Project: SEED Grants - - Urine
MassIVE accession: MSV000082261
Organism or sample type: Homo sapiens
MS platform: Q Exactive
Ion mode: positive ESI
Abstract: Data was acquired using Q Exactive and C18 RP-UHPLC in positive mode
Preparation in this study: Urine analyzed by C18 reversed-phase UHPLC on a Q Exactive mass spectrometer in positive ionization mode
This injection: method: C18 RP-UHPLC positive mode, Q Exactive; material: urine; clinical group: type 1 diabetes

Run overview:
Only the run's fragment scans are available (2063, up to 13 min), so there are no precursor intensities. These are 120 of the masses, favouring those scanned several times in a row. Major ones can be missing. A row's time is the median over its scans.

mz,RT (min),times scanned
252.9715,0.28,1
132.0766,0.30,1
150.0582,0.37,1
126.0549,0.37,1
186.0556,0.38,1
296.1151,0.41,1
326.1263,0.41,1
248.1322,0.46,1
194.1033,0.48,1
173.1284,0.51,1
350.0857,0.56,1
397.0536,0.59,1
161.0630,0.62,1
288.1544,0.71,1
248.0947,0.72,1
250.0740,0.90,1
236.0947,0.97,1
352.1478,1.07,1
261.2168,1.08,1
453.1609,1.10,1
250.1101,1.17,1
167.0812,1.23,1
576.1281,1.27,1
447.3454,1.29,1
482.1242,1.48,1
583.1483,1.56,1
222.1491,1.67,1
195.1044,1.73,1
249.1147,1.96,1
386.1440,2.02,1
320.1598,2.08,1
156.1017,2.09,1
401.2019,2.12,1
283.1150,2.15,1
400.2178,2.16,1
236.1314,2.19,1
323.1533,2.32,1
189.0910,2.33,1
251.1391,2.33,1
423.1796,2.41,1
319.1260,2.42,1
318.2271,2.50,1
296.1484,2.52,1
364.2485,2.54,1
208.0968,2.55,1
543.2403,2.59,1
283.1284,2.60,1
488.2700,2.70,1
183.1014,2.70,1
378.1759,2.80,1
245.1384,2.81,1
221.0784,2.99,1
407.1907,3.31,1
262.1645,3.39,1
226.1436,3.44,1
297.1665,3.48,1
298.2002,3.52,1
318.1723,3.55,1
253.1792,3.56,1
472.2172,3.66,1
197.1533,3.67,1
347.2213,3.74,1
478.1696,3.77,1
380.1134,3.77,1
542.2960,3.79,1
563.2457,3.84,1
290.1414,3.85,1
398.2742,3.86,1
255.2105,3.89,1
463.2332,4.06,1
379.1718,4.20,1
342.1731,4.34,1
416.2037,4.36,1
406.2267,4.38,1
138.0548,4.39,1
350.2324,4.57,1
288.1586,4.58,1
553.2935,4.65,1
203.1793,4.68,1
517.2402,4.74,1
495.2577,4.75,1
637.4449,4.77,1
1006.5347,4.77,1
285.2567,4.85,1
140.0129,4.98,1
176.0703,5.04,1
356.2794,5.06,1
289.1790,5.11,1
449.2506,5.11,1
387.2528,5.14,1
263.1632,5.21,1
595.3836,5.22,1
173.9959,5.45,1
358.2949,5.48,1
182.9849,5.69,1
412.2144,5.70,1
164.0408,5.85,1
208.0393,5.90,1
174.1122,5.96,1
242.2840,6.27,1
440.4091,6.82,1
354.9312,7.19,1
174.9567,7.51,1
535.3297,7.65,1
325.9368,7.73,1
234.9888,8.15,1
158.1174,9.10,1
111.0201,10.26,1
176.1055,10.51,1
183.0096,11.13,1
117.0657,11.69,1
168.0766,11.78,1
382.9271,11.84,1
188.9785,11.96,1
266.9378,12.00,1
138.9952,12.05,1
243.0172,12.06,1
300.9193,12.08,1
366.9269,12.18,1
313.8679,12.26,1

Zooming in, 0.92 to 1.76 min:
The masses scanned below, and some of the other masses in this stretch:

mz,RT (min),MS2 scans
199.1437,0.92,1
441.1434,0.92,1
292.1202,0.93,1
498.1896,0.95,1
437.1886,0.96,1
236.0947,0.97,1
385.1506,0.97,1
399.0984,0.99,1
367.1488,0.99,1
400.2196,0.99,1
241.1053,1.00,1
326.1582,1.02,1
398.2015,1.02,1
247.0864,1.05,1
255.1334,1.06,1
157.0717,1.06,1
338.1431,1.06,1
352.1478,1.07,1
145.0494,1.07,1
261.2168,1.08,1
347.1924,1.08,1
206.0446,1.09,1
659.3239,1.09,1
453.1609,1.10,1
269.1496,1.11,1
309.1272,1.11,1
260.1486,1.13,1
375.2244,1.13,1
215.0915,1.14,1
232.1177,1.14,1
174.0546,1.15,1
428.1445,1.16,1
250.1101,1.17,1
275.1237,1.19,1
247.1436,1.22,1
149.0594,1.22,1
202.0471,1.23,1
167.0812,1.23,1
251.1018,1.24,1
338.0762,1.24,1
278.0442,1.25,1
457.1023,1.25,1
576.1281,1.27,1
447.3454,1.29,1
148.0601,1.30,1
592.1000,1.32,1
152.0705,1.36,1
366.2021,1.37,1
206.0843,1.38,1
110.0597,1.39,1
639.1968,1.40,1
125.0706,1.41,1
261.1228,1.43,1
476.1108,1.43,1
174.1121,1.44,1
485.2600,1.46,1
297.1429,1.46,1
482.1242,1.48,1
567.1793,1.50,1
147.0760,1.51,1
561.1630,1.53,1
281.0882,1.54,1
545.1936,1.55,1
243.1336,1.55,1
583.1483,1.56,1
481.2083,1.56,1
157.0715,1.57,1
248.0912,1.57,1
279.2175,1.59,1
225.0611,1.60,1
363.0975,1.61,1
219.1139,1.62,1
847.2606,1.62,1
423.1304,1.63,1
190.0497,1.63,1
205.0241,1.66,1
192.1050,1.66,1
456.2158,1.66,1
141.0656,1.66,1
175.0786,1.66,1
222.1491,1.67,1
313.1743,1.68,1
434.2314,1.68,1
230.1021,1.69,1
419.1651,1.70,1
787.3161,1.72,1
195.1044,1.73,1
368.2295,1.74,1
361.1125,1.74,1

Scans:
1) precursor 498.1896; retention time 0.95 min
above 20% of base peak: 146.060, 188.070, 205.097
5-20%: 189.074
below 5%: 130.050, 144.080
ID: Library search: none. Tentative formulas, best first: C22H32N3O8S+ 0.11.

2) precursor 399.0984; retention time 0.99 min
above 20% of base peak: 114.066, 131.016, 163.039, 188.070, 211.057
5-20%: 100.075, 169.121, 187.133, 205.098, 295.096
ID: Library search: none. No formula scored well. Fragments with one fitting formula: 114.066 C4H8N3O+.

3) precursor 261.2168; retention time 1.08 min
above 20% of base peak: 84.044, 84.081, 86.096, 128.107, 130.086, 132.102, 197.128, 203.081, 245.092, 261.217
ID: The ion is C13H29N2O3+. Confidence 0.98. Likely class: Carboxylic acids and derivatives.
Annotated peaks: 261.217 = C13H29N2O3+ (precursor) | 132.102 = C6H14NO2+ | 130.086 = C6H12NO2+ | 128.107 = C7H14NO+ | 86.096 = C5H12N+ | 84.081 = C5H10N+ | 84.044 = C4H6NO+

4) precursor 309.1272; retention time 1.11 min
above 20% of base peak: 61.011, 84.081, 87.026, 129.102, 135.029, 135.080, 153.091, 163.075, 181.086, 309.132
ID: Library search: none. Tentative formulas, best first: C15H21N2O3S+ 0.57. Top candidate: [M+H]+ of C15H20N2O3S. Under C15H21N2O3S+: fragments: 181.086 C10H13O3+, 163.075 C10H11O2+, 153.091 C9H13O2+, 135.080 C9H11O+, 129.102 C6H13N2O+, 87.026 C4H7S+, 84.081 C5H10N+, 61.011 C2H5S+.

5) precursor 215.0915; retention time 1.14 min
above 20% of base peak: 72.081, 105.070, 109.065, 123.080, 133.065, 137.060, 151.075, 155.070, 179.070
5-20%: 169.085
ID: The ion is C10H15O5+. Confidence 0.93.
Annotated peaks: 179.070 = C10H11O3+ | 169.085 = C9H13O3+ | 155.070 = C8H11O3+ | 151.075 = C9H11O2+ | 137.060 = C8H9O2+ | 133.065 = C9H9O+ | 123.080 = C8H11O+ | 109.065 = C7H9O+ | 105.070 = C8H9+

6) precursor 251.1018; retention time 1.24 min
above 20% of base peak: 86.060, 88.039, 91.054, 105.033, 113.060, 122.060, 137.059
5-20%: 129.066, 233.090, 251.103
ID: Ion formula probably C12H15N2O4+. Confidence 0.87.
Structure candidates for C12H14N2O4 [M+H]+, most likely first: 5-amino-2-benzamido-5-oxopentanoic acid, NC(=O)CCC(NC(=O)c1ccccc1)C(=O)O (0.11) | 5-amino-4-benzamido-5-oxopentanoic acid, NC(=O)C(CCC(=O)O)NC(=O)c1ccccc1 (0.04) | not listed (0.85)
Annotated peaks: 251.103 = C12H15N2O4+ (precursor) | 137.059 = C8H9O2+ | 129.066 = C5H9N2O2+ | 122.060 = C7H8NO+ | 113.060 = C6H9O2+ | 105.033 = C7H5O+ | 91.054 = C7H7+ | 88.039 = C3H6NO2+ | 86.060 = C4H8NO+

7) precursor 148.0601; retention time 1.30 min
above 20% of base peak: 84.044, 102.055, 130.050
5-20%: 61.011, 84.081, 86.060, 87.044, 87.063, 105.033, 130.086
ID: The ion is C5H10NO4+. Confidence 1.00. Likely class: Carboxylic acids and derivatives.
Annotated peaks: 130.050 = C5H8NO3+ | 102.055 = C4H8NO2+ | 87.044 = C4H7O2+ | 86.060 = C4H8NO+ | 84.044 = C4H6NO+

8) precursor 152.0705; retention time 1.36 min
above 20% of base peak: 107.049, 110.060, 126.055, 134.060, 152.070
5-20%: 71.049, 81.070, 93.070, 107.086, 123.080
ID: The ion is C8H10NO2+. Confidence 1.00.
Annotated peaks: 152.070 = C8H10NO2+ (precursor) | 134.060 = C8H8NO+ | 126.055 = C6H8NO2+ | 110.060 = C6H8NO+ | 107.049 = C7H7O+ | 93.070 = C7H9+ | 81.070 = C6H9+ | 71.049 = C4H7O+

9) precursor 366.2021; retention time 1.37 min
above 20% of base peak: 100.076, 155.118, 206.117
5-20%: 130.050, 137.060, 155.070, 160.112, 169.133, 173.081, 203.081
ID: C18H28N3O5+; most likely C18H27N3O5 as [M+H]+. No structure assigned. Confidence 0.78.
Structure candidates for C18H24N2O5 [M+NH4]+, most likely first: Enalaprilat, CC(NC(CCc1ccccc1)C(=O)O)C(=O)N1CCCC1C(=O)O (0.14) | not listed (0.86)
Annotated peaks: 206.117 = C12H16NO2+ | 203.081 = C11H11N2O2+ | 173.081 = C8H13O4+ | 169.133 = C9H17N2O+ | 160.112 = C11H14N+ | 155.118 = C8H15N2O+ | 155.070 = C8H11O3+ | 137.060 = C8H9O2+ | 130.050 = C5H8NO3+ | 100.076 = C5H10NO+

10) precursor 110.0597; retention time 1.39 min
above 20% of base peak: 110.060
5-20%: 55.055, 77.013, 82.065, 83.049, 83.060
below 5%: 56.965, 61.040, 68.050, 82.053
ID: The ion is C6H8NO+. Confidence 0.98.
Annotated peaks: 110.060 = C6H8NO+ (precursor) | 83.049 = C5H7O+ | 82.065 = C5H8N+ | 68.050 = C4H6N+ | 55.055 = C4H7+

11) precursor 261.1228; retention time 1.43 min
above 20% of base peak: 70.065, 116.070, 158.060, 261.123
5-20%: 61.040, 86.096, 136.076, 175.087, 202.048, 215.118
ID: The ion is C14H17N2O3+. Confidence 1.00.
Annotated peaks: 261.123 = C14H17N2O3+ (precursor) | 215.118 = C13H15N2O+ | 175.087 = C10H11N2O+ | 158.060 = C10H8NO+ | 136.076 = C8H10NO+ | 116.070 = C5H10NO2+ | 86.096 = C5H12N+ | 70.065 = C4H8N+

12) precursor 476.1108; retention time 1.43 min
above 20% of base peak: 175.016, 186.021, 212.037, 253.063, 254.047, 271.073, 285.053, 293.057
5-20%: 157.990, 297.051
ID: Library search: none. Tentative formulas, best first: C21H22N3O8S+ 0.16.

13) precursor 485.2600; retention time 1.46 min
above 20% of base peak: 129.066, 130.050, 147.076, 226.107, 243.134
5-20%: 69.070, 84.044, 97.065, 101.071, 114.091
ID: Ion formula probably C22H37N4O8+. Confidence 0.83. Likely class: Carboxylic acids and derivatives.
Annotated peaks: 243.134 = C11H19N2O4+ | 226.107 = C11H16NO4+ | 147.076 = C5H11N2O3+ | 130.050 = C5H8NO3+ | 129.066 = C5H9N2O2+ | 114.091 = C6H12NO+ | 101.071 = C4H9N2O+ | 97.065 = C6H9O+ | 84.044 = C4H6NO+ | 69.070 = C5H9+

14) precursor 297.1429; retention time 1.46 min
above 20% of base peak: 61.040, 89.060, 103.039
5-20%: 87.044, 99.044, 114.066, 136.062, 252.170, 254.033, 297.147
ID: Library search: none. No formula scored well. Fragments with one fitting formula: 114.066 C4H8N3O+, 103.039 C4H7O3+, 99.044 C5H7O2+, 89.060 C4H9O2+, 87.044 C4H7O2+. Possible markers: 89.060 (polyethylene glycol unit).

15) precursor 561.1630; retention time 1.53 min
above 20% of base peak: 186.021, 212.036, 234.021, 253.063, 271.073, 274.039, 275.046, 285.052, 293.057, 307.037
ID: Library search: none. No formula scored well.

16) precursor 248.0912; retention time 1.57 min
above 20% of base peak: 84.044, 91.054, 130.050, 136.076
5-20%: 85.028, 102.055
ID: Tentatively N-Phenylacetylglutamic acid, O=C(O)CCC(NC(=O)Cc1ccccc1)C(=O)O or a related isomer (C13H15NO5, [M+H-H2O]+). Confidence 0.63. Likely class: Carboxylic acids and derivatives.
Structure candidates for C13H15NO5 [M+H-H2O]+, most likely first: N-Phenylacetylglutamic acid, O=C(O)CCC(NC(=O)Cc1ccccc1)C(=O)O (0.45) | not listed (0.55)
Annotated peaks: 136.076 = C8H10NO+ | 130.050 = C5H8NO3+ | 102.055 = C4H8NO2+ | 91.054 = C7H7+ | 85.028 = C4H5O2+ | 84.044 = C4H6NO+

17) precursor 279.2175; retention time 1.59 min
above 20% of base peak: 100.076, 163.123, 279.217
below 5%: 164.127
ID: Ion formula probably C15H27N4O+. Confidence 0.66.
Annotated peaks: 279.217 = C15H27N4O+ (precursor) | 163.123 = C10H15N2+ | 100.076 = C5H10NO+

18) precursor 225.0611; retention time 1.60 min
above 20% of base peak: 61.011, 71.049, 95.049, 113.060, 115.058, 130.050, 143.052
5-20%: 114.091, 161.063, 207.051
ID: C8H17O3S2+; most likely C8H16O3S2 as [M+H]+. No structure assigned. Confidence 0.77.
Annotated peaks: 207.051 = C8H15O2S2+ | 161.063 = C7H13O2S+ | 143.052 = C7H11OS+ | 115.058 = C6H11S+ | 113.060 = C6H9O2+ | 95.049 = C6H7O+ | 71.049 = C4H7O+ | 61.011 = C2H5S+

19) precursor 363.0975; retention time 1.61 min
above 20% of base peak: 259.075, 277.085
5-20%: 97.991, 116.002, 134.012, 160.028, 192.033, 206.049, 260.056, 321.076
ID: Reads as calcium adduct ion (CaC14H19N4O5+). Confidence 0.53.

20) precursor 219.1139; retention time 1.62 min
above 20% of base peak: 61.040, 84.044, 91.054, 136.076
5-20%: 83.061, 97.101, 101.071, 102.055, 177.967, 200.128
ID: C12H15N2O2+; most likely C12H14N2O2 as [M+H]+. No structure assigned. Confidence 0.83. Likely class: Benzene and substituted derivatives.
Annotated peaks: 136.076 = C8H10NO+ | 102.055 = C4H8NO2+ | 101.071 = C4H9N2O+ | 91.054 = C7H7+ | 84.044 = C4H6NO+ | 83.061 = C4H7N2+

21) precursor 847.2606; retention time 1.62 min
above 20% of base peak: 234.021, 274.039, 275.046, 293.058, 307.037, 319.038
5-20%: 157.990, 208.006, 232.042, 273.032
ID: Tentatively N6-Threonylcarbamoyladenosine, CC(O)C(NC(=O)Nc1ncnc2c1ncn2C1OC(CO)C(O)C1O)C(=O)O (C15H20N6O8, [2M+Na]+). Confidence 0.64. Likely class: Purine nucleosides. This ion alone may not settle the call.

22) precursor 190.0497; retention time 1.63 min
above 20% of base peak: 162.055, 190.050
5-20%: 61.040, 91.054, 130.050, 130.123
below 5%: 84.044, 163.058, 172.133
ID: C10H8NO3+; most likely C10H7NO3 as [M+H]+. No structure assigned. Confidence 0.86.
Structure candidates for C10H7NO3 [M+H]+, most likely first: Kynurenic acid, O=C(O)c1cc(=O)c2ccccc2[nH]1 (0.35) | 8-hydroxy-2-quinolinecarboxylic acid, O=C(O)c1ccc2cccc(O)c2n1 (0.04) | not listed (0.61)
Annotated peaks: 190.050 = C10H8NO3+ (precursor) | 162.055 = C9H8NO2+ | 91.054 = C7H7+

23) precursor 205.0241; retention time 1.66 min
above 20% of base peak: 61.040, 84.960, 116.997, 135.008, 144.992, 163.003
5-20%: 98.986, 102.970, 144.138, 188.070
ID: Reads as calcium adduct ion (CaC3H9N4O4+). Confidence 0.82.

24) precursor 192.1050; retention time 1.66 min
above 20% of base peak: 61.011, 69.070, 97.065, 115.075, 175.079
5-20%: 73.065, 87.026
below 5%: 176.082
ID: The ion is C8H18NO2S+. Confidence 1.00.
Annotated peaks: 175.079 = C8H15O2S+ | 115.075 = C6H11O2+ | 97.065 = C6H9O+ | 87.026 = C4H7S+ | 73.065 = C4H9O+ | 69.070 = C5H9+ | 61.011 = C2H5S+

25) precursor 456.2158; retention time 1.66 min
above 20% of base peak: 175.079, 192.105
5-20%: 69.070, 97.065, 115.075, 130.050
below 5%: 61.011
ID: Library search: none. Tentative formulas, best first: C21H34N3O6S+ 0.68. Top candidate: [M+H]+ of C21H33N3O6S. Under C21H34N3O6S+: peaks explained: 192.105 C8H18NO2S+, 175.079 C8H15O2S+, 130.050 C5H8NO3+, 115.075 C6H11O2+, 97.065 C6H9O+, 69.070 C5H9+, 61.011 C2H5S+.

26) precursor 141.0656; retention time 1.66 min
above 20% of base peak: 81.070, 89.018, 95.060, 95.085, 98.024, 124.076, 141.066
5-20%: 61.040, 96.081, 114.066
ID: C6H9N2O2+; most likely C6H8N2O2 as [M+H]+. No structure assigned.

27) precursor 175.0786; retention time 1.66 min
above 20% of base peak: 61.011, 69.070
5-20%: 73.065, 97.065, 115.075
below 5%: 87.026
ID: The ion is C8H15O2S+. Confidence 0.94.
Annotated peaks: 115.075 = C6H11O2+ | 97.065 = C6H9O+ | 87.026 = C4H7S+ | 73.065 = C4H9O+ | 69.070 = C5H9+ | 61.011 = C2H5S+

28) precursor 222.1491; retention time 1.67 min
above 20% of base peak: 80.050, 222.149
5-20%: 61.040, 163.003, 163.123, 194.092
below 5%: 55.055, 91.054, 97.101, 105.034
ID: [M]+ of C13H20NO2, probably 8-pyridin-1-ium-1-yloctanoic acid, O=C(O)CCCCCCC[n+]1ccccc1. Confidence 0.73.
Structure candidates for C13H20NO2 [M]+, most likely first: 8-pyridin-1-ium-1-yloctanoic acid, O=C(O)CCCCCCC[n+]1ccccc1 (0.73) | not listed (0.27)
Annotated peaks: 222.149 = C13H20NO2+ (precursor) | 105.034 = C7H5O+ | 97.101 = C7H13+ | 91.054 = C7H7+ | 80.050 = C5H6N+ | 55.055 = C4H7+

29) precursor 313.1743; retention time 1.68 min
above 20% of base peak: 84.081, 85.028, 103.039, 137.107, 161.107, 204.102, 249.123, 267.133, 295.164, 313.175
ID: Ion formula probably C15H25N2O5+. Confidence 0.67.
Structure candidates for C15H24N2O5 [M+H]+, most likely first: CC(=O)Nc1cc(C)c(C)cc1NCC(O)C(O)C(O)CO (in silico) (0.13) | not listed (0.87)
Annotated peaks: 313.175 = C15H25N2O5+ (precursor) | 295.164 = C15H23N2O4+ | 267.133 = C13H19N2O4+ | 249.123 = C13H17N2O3+ | 204.102 = C12H14NO2+ | 161.107 = C10H13N2+ | 137.107 = C8H13N2+ | 103.039 = C4H7O3+ | 85.028 = C4H5O2+ | 84.081 = C5H10N+

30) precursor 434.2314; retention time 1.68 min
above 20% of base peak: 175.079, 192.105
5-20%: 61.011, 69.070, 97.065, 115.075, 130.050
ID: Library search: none. Tentative formulas, best first: C19H36N3O6S+ 0.66. Top candidate: [M+H]+ of C19H35N3O6S. Under C19H36N3O6S+: fragment formulas: 192.105 C8H18NO2S+, 175.079 C8H15O2S+, 130.050 C5H8NO3+, 115.075 C6H11O2+, 97.065 C6H9O+, 69.070 C5H9+, 61.011 C2H5S+.

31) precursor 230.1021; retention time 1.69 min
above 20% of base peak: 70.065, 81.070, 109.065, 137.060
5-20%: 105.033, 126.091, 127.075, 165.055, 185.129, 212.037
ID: Tentatively the lipid FA 8:2;O2 amide of glycine (C10H15NO5, [M+H]+). Confidence 0.70.
Annotated peaks: 165.055 = C9H9O3+ | 137.060 = C8H9O2+ | 127.075 = C7H11O2+ | 126.091 = C7H12NO+ | 109.065 = C7H9O+ | 105.033 = C7H5O+ | 81.070 = C6H9+ | 70.065 = C4H8N+

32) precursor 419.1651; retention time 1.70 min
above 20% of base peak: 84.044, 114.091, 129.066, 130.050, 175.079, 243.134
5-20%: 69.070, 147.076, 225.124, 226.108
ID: Ion formula probably C17H27N2O10+. This ion alone may not settle the call. Confidence 0.51.
Annotated peaks: 243.134 = C11H19N2O4+ | 226.108 = C11H16NO4+ | 225.124 = C11H17N2O3+ | 147.076 = C5H11N2O3+ | 130.050 = C5H8NO3+ | 129.066 = C5H9N2O2+ | 114.091 = C6H12NO+ | 84.044 = C4H6NO+ | 69.070 = C5H9+

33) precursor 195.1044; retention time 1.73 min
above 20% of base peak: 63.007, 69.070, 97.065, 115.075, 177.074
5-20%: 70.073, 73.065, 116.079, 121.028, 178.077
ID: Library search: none. No formula scored well. Fragments with one fitting formula: 73.065 C4H9O+.

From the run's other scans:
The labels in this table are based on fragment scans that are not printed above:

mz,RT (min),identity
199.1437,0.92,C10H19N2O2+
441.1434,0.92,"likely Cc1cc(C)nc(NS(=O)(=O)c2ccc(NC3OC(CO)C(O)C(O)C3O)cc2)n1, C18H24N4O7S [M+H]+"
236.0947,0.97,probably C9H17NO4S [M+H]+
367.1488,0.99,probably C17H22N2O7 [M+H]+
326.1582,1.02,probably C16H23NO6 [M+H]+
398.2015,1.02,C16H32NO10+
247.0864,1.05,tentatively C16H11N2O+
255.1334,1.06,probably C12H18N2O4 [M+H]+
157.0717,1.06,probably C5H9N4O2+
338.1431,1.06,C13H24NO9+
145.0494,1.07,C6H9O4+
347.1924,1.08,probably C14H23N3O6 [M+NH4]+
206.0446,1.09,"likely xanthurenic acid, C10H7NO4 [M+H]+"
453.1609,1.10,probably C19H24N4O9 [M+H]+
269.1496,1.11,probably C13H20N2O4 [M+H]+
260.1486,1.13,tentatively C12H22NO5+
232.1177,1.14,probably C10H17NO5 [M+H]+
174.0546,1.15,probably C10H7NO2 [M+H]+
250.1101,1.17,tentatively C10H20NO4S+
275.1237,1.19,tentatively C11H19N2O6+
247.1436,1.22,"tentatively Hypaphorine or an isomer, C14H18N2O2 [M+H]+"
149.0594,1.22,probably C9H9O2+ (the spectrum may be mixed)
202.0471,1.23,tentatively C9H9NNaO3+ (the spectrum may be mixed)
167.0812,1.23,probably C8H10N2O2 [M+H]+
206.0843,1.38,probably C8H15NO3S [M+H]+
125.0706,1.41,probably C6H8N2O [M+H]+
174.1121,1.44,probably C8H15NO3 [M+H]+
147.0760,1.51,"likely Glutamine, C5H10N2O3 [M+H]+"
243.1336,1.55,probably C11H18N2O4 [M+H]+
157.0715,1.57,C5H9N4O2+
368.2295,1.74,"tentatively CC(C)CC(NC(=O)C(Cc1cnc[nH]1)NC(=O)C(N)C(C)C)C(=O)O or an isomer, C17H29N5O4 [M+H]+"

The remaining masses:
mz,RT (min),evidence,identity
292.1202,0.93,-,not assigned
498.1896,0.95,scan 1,not assigned
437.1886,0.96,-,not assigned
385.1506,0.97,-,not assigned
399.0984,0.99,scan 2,not assigned
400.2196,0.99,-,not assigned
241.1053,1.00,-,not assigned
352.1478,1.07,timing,probably [M+Na]+ of the molecule that gives 347.1924 (C14H23N3O6)
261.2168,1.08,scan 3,C13H29N2O3+
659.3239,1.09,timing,probably [2M+H]+ of the molecule that gives 347.1924 (C14H23N3O6)
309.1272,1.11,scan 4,not assigned
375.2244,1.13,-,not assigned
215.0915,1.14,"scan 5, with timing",probably [M+H-NH3]+ of the molecule that gives 232.1177 (C10H17NO5)
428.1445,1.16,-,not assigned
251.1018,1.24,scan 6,tentatively C12H15N2O4+
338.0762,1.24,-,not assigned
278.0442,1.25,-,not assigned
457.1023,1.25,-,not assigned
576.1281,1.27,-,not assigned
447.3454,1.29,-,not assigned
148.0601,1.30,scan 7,C5H10NO4+
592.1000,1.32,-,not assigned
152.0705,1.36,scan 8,C8H10NO2+
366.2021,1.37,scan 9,probably C18H27N3O5 [M+H]+
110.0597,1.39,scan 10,C6H8NO+
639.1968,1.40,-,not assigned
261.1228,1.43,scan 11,C14H17N2O3+
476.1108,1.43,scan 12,not assigned
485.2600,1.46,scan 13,tentatively C22H37N4O8+
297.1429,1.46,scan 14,not assigned
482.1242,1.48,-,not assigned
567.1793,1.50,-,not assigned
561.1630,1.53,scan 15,not assigned
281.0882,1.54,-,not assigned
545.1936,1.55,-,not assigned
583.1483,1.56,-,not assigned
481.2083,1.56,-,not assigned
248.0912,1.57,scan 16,"tentatively N-Phenylacetylglutamic acid or an isomer, C13H15NO5 [M+H-H2O]+"
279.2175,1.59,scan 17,tentatively C15H27N4O+
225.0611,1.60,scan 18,probably C8H16O3S2 [M+H]+
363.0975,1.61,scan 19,probably a calcium adduct ion
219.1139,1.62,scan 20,probably C12H14N2O2 [M+H]+
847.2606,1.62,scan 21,"tentatively N6-Threonylcarbamoyladenosine, C15H20N6O8 [2M+Na]+"
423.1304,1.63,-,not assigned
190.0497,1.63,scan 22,probably C10H7NO3 [M+H]+
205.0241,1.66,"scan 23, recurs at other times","probably a calcium adduct ion (perhaps background, or a peak's tail)"
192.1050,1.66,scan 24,C8H18NO2S+
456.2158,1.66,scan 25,not assigned
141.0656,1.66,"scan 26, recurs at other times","probably C6H8N2O2 [M+H]+ (perhaps background, or a peak's tail)"
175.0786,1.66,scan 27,C8H15O2S+
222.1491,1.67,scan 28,"likely 8-pyridin-1-ium-1-yloctanoic acid, C13H20NO2 [M]+"
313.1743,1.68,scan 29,tentatively C15H25N2O5+
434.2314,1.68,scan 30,not assigned
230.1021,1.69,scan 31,"tentatively FA 8:2;O2 amide of glycine, C10H15NO5 [M+H]+"
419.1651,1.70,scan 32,tentatively C17H27N2O10+
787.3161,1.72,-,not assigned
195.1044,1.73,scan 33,not assigned
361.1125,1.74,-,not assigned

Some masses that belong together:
- At 1.08 min, 3 masses probably come from one molecule, C14H23N3O6: 347.1924 [M+NH4]+, 352.1478 [M+Na]+ and 659.3239 [2M+H]+.
- At 1.14 min, 2 masses probably come from one molecule, C10H17NO5: 232.1177 [M+H]+ and 215.0915 [M+H-NH3]+.